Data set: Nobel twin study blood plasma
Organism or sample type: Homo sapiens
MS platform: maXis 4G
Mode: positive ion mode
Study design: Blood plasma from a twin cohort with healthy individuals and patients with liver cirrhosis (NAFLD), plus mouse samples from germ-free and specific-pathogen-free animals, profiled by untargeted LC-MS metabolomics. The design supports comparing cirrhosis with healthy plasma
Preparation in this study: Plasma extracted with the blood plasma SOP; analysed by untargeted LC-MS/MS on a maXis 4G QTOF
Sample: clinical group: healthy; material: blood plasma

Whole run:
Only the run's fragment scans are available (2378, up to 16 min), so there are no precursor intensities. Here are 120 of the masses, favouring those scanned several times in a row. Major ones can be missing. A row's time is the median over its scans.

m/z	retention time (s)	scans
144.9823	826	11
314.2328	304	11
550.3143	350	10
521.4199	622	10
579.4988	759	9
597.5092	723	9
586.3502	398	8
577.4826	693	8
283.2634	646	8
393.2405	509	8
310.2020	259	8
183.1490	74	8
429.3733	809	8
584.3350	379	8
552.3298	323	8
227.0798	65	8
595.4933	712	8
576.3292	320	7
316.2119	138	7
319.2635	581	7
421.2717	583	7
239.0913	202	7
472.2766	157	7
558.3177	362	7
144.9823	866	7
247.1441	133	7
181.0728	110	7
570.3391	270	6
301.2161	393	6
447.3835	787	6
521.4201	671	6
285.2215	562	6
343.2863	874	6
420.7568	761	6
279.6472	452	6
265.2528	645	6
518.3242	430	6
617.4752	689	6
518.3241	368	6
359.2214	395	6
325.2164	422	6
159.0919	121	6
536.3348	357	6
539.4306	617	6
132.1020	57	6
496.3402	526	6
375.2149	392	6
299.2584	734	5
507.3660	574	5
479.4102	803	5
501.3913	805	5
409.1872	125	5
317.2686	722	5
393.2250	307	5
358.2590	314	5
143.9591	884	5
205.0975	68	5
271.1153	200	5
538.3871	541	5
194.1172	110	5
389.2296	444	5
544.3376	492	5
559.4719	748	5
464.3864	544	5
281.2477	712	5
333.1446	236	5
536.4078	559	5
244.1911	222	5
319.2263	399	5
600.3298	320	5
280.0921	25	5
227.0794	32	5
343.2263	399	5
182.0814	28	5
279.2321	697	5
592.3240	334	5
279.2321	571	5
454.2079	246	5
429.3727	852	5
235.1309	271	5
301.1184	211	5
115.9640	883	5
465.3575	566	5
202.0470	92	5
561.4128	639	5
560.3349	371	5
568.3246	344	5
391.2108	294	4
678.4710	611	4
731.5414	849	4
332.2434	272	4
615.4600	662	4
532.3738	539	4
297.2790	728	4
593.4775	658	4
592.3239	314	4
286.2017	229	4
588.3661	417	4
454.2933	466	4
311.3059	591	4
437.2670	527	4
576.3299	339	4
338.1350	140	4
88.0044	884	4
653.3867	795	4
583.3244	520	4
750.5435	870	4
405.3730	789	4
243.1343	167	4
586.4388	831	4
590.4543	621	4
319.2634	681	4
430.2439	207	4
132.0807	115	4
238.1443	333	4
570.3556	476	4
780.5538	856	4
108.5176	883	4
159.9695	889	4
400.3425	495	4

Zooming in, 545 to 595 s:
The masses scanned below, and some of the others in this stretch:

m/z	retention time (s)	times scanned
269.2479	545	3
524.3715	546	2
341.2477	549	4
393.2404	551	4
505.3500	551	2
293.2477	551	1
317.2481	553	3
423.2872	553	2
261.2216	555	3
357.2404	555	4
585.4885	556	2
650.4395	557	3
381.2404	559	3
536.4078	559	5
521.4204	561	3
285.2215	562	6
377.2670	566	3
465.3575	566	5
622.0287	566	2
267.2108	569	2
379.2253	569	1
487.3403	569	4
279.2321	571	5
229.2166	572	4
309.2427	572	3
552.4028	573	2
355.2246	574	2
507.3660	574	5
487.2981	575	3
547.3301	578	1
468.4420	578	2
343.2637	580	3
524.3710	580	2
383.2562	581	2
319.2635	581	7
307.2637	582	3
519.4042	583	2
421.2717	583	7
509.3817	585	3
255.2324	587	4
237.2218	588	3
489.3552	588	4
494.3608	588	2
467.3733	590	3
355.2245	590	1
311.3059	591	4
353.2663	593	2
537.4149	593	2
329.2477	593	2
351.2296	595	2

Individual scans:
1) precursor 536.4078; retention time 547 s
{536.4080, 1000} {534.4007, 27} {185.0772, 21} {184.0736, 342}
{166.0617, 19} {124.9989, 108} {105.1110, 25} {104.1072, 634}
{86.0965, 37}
A weak lead: LPC O-20:1, C28H58NO6P, [M+H]+.
Peaks: 86.0965: C5H12N+; 104.1072: C5H14NO+; 184.0736: C5H15NO4P+

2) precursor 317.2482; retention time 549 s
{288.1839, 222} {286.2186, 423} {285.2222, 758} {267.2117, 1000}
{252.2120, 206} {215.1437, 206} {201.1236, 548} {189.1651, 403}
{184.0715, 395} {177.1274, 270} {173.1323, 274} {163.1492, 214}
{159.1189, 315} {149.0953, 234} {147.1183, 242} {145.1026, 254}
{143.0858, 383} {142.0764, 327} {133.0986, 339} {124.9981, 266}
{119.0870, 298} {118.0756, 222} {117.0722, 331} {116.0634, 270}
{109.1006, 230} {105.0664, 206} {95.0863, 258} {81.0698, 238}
Precursor loses CH4O to 285.2222. Small ions: 173.1323 C13H17+, 143.0858 C11H11+, 105.0664 C3H9N2O2+, 81.0698 C6H9+.

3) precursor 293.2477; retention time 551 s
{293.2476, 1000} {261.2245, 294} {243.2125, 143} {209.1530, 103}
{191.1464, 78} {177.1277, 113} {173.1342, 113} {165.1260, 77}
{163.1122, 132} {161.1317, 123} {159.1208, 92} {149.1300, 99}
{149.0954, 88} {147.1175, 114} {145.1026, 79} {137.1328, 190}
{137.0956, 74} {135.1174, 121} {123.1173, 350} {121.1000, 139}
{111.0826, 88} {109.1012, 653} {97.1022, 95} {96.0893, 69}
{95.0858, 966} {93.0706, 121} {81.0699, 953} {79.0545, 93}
A weak lead: FA 18:3 methyl ester, C19H32O2, [M+H]+.
Peaks: 79.0545: C6H7+; 81.0699: C6H9+; 93.0706: C7H9+; 95.0858: C7H11+; 109.1012: C8H13+; 123.1173: C9H15+; 135.1174: C10H15+; 137.0956: C9H13O+; 137.1328: C10H17+; 147.1175: C11H15+; 149.0954: C10H13O+; 161.1317: C12H17+; 163.1122: C11H15O+; 177.1277: C12H17O+; 209.1530: C13H21O2+ (C6H12 lost); 293.2476: C19H33O2+ precursor

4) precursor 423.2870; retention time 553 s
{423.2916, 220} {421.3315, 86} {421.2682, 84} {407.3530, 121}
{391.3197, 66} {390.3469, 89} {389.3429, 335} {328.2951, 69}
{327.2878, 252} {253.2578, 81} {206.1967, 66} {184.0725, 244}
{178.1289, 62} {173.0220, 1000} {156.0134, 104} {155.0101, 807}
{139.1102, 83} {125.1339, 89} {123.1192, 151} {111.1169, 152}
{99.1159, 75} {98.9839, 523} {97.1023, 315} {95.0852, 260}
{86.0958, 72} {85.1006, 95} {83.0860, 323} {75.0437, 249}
Probably LPA O-18:1, C21H43O6P, as [M+H]+.
Peaks: 75.0437: C3H7O2+; 83.0860: C6H11+; 85.1006: C6H13+; 95.0852: C7H11+; 98.9839: H4O4P+; 99.1159: C7H15+; 111.1169: C8H15+; 155.0101: C3H8O5P+; 173.0220: C3H10O6P+; 423.2916: C21H44O6P+ precursor

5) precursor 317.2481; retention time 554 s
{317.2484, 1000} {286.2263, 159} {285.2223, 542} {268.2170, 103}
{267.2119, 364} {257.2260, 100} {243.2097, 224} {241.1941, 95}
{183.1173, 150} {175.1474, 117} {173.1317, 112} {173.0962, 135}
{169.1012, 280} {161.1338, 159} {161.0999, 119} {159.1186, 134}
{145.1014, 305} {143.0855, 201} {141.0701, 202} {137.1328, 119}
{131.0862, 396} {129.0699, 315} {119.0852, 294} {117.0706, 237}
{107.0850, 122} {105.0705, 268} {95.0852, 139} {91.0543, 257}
C21H33O2+; most likely C21H32O2 as [M+H]+. No structure assigned. Likely class: Fatty Acyls.
Peaks: 91.0543: C7H7+; 95.0852: C7H11+; 105.0705: C8H9+; 107.0850: C8H11+; 117.0706: C9H9+; 119.0852: C9H11+; 129.0699: C10H9+; 131.0862: C10H11+; 137.1328: C10H17+; 141.0701: C11H9+; 143.0855: C11H11+; 145.1014: C11H13+; 169.1012: C13H13+; 173.0962: C12H13O+; 173.1317: C13H17+; 175.1474: C13H19+; 257.2260: C19H29+ (C2H4O2 lost); 267.2119: C20H27+; 285.2223: C20H29O+ (CH4O lost); 317.2484: C21H33O2+ precursor

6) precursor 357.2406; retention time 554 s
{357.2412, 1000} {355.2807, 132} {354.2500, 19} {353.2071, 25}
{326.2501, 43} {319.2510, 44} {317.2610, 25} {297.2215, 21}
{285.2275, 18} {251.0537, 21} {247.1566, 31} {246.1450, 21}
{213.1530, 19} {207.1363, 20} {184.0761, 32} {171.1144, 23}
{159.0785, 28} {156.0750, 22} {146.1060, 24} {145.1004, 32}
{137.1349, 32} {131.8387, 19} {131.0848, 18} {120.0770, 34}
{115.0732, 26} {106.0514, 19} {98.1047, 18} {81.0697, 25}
Best ion formula, uncertain: C21H34NaO3+. A better scan would help confirm this.

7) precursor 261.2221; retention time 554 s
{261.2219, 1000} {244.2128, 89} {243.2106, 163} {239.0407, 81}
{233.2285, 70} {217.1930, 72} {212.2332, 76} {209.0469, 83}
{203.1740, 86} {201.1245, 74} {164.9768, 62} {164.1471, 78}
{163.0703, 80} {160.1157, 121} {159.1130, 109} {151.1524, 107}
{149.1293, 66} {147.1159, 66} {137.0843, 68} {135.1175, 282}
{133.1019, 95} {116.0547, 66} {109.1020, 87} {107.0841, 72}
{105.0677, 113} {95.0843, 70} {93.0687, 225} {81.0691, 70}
Best ion formula, uncertain: C18H29O+.

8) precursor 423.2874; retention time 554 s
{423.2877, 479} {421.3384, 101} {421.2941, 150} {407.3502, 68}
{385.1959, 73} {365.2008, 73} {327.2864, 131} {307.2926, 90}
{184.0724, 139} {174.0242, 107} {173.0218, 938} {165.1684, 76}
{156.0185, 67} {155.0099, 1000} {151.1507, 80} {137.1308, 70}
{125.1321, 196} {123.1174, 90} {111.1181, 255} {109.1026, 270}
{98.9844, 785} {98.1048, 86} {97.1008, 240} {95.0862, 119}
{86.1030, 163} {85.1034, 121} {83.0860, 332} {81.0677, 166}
A weak lead: LPA O-18:1, C21H43O6P, [M+H]+.
Peaks: 83.0860: C6H11+; 95.0862: C7H11+; 97.1008: C7H13+; 98.9844: H4O4P+; 123.1174: C9H15+; 125.1321: C9H17+; 155.0099: C3H8O5P+; 173.0218: C3H10O6P+; 423.2877: C21H44O6P+ precursor

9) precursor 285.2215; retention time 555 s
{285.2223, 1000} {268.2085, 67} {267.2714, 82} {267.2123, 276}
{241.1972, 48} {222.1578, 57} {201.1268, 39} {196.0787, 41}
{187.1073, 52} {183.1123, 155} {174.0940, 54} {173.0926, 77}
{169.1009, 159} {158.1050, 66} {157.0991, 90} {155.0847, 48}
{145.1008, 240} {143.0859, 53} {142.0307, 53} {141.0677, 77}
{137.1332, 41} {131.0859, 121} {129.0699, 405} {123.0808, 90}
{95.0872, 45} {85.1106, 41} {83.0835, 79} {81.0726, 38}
Composition C20H29O+; not identified further.

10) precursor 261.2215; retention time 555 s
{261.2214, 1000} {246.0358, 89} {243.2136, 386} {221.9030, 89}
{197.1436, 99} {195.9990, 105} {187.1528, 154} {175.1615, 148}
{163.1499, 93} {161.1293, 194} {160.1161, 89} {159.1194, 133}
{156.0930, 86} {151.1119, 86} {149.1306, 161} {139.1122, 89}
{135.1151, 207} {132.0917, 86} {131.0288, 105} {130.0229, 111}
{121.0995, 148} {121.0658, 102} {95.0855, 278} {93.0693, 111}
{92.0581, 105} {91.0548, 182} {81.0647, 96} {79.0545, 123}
Composition C18H29O+; not identified further.

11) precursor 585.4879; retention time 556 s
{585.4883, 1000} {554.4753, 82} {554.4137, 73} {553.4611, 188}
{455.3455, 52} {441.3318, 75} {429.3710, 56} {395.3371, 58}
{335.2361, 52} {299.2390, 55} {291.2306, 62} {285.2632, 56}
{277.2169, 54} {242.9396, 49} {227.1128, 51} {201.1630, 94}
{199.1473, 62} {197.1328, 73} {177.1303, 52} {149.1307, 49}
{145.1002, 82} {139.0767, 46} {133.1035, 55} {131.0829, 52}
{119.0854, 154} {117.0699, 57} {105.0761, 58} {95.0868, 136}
Comes out with scan 3, and the two masses fit one molecule, C19H32O2, as [M+H]+ there and [2M+H]+ here. Going by this scan only: Precursor loses CH4O to 553.4611. Small ions: 119.0854 C9H11+, 117.0699 C9H9+.

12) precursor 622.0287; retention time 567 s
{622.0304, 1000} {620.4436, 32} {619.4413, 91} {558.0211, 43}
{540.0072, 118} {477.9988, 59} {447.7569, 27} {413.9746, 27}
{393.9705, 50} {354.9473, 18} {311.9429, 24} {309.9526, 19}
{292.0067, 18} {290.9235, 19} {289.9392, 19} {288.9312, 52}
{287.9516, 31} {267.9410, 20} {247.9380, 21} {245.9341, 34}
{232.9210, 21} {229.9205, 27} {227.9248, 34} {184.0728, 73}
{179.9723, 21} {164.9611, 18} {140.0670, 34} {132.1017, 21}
Small ions: 132.1017 C6H14NO2+.

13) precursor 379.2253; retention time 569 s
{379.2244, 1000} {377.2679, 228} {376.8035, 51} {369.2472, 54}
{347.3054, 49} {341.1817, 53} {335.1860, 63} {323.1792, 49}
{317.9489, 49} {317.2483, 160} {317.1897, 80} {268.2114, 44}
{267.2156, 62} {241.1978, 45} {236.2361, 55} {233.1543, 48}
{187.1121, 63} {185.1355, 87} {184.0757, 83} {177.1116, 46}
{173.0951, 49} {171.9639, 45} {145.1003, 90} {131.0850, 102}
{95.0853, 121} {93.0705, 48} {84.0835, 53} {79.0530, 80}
Small ions: 95.0853 C7H11+, 93.0705 C7H9+.

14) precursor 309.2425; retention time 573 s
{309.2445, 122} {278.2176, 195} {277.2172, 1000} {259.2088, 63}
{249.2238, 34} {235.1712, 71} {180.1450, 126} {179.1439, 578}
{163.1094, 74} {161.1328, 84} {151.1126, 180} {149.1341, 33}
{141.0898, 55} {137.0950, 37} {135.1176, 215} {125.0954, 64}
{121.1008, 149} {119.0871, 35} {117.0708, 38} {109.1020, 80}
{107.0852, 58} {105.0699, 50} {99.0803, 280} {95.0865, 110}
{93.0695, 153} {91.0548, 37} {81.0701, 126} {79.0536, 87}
Composition C19H33O3+; not identified further.
Peaks: 79.0536: C6H7+; 81.0701: C6H9+; 93.0695: C7H9+; 95.0865: C7H11+; 99.0803: C6H11O+; 105.0699: C8H9+; 107.0852: C8H11+; 109.1020: C8H13+; 121.1008: C9H13+; 125.0954: C8H13O+; 135.1176: C10H15+; 151.1126: C10H15O+; 161.1328: C12H17+; 179.1439: C12H19O+; 277.2172: C18H29O2+ (CH4O lost); 309.2445: C19H33O3+ precursor

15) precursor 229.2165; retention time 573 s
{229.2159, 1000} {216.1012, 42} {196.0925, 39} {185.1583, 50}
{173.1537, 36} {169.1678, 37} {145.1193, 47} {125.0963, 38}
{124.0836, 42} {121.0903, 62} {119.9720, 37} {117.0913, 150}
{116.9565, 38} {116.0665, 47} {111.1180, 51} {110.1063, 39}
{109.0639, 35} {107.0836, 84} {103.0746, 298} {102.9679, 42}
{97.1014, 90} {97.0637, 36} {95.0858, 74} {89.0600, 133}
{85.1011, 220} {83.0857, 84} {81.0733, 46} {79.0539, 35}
Composition C14H29O2+; not identified further. Likely class: Fatty Acyls.
Peaks: 79.0539: C6H7+; 83.0857: C6H11+; 85.1011: C6H13+; 95.0858: C7H11+; 97.1014: C7H13+; 103.0746: C5H11O2+; 117.0913: C6H13O2+; 125.0963: C8H13O+; 173.1537: C10H21O2+ (C4H8 lost); 229.2159: C14H29O2+ precursor

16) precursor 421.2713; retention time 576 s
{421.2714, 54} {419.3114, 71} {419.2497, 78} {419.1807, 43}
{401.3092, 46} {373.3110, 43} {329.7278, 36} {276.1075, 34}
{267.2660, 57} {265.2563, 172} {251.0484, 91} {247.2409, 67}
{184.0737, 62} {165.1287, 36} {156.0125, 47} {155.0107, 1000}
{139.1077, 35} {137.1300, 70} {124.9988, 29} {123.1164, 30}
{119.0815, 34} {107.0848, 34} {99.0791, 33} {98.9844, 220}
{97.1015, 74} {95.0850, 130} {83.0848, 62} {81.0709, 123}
Small ions: 97.1015 C7H13+. Ranked ion formulas (unconfirmed): C21H42O6P+, score 0.17.

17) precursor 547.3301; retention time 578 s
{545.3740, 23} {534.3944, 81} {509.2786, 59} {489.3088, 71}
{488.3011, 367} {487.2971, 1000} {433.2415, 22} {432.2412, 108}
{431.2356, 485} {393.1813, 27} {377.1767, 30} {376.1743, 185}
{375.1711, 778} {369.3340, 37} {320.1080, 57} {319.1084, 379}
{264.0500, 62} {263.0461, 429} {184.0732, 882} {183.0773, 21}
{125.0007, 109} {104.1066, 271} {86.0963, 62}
Small ions: 104.1066 C5H14NO+, 86.0963 C5H12N+. Possible markers: 104.1066 (choline).

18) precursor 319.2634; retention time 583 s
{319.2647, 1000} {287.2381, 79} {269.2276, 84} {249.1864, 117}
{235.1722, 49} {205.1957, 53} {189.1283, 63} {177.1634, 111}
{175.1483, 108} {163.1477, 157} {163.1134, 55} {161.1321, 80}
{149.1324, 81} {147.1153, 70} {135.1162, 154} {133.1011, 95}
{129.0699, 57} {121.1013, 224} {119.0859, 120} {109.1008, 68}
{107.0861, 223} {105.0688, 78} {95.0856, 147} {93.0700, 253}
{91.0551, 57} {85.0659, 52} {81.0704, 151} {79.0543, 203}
Composition C21H35O2+; not identified further.
Peaks: 79.0543: C6H7+; 81.0704: C6H9+; 91.0551: C7H7+; 93.0700: C7H9+; 95.0856: C7H11+; 107.0861: C8H11+; 109.1008: C8H13+; 119.0859: C9H11+; 121.1013: C9H13+; 129.0699: C10H9+; 133.1011: C10H13+; 135.1162: C10H15+; 149.1324: C11H17+; 161.1321: C12H17+; 163.1477: C12H19+; 175.1483: C13H19+; 177.1634: C13H21+; 189.1283: C13H17O+; 205.1957: C15H25+; 269.2276: C20H29+; 287.2381: C20H31O+ (CH4O lost); 319.2647: C21H35O2+ precursor

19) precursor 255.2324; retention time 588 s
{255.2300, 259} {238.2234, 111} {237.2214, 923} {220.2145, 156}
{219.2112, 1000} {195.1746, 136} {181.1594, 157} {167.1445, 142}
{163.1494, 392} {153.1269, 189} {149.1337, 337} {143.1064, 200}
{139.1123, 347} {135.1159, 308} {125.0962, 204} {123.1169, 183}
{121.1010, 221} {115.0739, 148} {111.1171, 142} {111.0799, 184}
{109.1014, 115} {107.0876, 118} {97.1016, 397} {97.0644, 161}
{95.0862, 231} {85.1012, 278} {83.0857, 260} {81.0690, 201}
Composition C16H31O2+; not identified further.
Peaks: 81.0690: C6H9+; 83.0857: C6H11+; 85.1012: C6H13+; 95.0862: C7H11+; 97.0644: C6H9O+; 97.1016: C7H13+; 109.1014: C8H13+; 111.0799: C7H11O+; 111.1171: C8H15+; 121.1010: C9H13+; 123.1169: C9H15+; 125.0962: C8H13O+; 135.1159: C10H15+; 139.1123: C9H15O+; 143.1064: C8H15O2+; 153.1269: C10H17O+; 181.1594: C12H21O+ (C4H10O lost); 195.1746: C13H23O+ (C3H8O lost); 219.2112: C16H27+ (2 H2O lost); 237.2214: C16H29O+ (H2O lost); 255.2300: C16H31O2+ precursor

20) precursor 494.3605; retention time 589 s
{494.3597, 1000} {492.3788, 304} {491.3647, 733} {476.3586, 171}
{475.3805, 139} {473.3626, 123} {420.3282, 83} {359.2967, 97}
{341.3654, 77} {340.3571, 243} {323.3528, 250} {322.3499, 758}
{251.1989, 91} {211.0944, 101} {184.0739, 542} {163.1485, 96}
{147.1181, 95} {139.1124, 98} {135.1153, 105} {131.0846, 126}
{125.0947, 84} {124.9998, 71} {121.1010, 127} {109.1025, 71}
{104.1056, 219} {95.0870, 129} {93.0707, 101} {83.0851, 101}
Composition C25H53NO6P+; not identified further. A better scan would help confirm this.

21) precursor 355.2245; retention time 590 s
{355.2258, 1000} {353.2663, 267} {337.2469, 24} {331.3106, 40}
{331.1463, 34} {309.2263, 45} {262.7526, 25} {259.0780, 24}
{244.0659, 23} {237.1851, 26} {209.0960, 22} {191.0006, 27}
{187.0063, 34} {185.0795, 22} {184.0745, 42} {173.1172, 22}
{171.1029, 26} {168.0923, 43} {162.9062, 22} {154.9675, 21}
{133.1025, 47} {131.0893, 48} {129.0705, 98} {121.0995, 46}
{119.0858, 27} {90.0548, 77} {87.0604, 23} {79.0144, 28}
Best ion formula, uncertain: C21H32NaO3+. A better scan would help confirm this.

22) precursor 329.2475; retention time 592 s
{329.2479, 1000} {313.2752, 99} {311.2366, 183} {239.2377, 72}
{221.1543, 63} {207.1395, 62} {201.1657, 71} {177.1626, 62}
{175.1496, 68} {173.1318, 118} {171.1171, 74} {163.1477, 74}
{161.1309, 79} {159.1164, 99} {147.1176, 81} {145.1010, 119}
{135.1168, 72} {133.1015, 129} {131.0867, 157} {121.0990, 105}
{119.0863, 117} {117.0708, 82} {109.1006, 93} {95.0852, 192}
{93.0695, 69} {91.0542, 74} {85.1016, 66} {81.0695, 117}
Composition C22H33O2+; not identified further.
Peaks: 81.0695: C6H9+; 85.1016: C6H13+; 91.0542: C7H7+; 93.0695: C7H9+; 95.0852: C7H11+; 109.1006: C8H13+; 117.0708: C9H9+; 119.0863: C9H11+; 133.1015: C10H13+; 135.1168: C10H15+; 145.1010: C11H13+; 147.1176: C11H15+; 159.1164: C12H15+; 163.1477: C12H19+; 171.1171: C13H15+; 173.1318: C13H17+; 221.1543: C14H21O2+; 311.2366: C22H31O+ (H2O lost); 329.2479: C22H33O2+ precursor

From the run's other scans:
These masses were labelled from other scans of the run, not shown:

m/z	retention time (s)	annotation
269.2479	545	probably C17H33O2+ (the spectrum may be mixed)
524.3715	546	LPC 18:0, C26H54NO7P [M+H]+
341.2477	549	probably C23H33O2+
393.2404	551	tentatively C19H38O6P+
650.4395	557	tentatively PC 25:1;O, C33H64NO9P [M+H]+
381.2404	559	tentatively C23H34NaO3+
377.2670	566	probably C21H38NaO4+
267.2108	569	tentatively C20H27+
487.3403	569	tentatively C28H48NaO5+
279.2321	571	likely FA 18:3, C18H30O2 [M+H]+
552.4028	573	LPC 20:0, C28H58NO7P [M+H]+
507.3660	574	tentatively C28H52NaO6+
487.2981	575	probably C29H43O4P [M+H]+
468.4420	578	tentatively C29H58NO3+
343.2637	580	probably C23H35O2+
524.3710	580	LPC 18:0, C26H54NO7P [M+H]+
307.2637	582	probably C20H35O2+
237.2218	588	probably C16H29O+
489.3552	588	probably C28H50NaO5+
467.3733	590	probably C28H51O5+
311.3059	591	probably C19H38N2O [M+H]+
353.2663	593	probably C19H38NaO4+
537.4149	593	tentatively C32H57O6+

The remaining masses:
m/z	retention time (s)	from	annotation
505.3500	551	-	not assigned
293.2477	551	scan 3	tentatively FA 18:3 methyl ester, C19H32O2 [M+H]+
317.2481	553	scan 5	probably C21H32O2 [M+H]+
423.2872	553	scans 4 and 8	likely LPA O-18:1, C21H43O6P [M+H]+
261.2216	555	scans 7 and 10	tentatively C18H29O+
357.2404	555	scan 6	tentatively C21H34NaO3+
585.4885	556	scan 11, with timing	probably [2M+H]+ of the molecule that gives 293.2477 (tentatively FA 18:3 methyl ester)
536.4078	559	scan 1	tentatively LPC O-20:1, C28H58NO6P [M+H]+
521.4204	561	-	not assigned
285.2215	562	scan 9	probably C20H29O+
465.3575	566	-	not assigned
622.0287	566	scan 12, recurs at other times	not assigned (perhaps background, or a peak's tail)
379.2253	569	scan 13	not assigned
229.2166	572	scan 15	C14H29O2+
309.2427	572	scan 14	C19H33O3+
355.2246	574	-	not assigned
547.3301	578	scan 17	not assigned
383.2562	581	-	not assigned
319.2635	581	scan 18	C21H35O2+
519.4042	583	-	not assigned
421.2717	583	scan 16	not assigned
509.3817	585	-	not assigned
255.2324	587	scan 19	C16H31O2+
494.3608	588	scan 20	probably C25H53NO6P+
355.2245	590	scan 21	tentatively C21H32NaO3+
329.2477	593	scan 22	C22H33O2+
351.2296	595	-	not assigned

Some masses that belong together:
- At 551 s, 2 masses probably come from one molecule, tentatively FA 18:3 methyl ester (C19H32O2): 293.2477 [M+H]+ and 585.4885 [2M+H]+.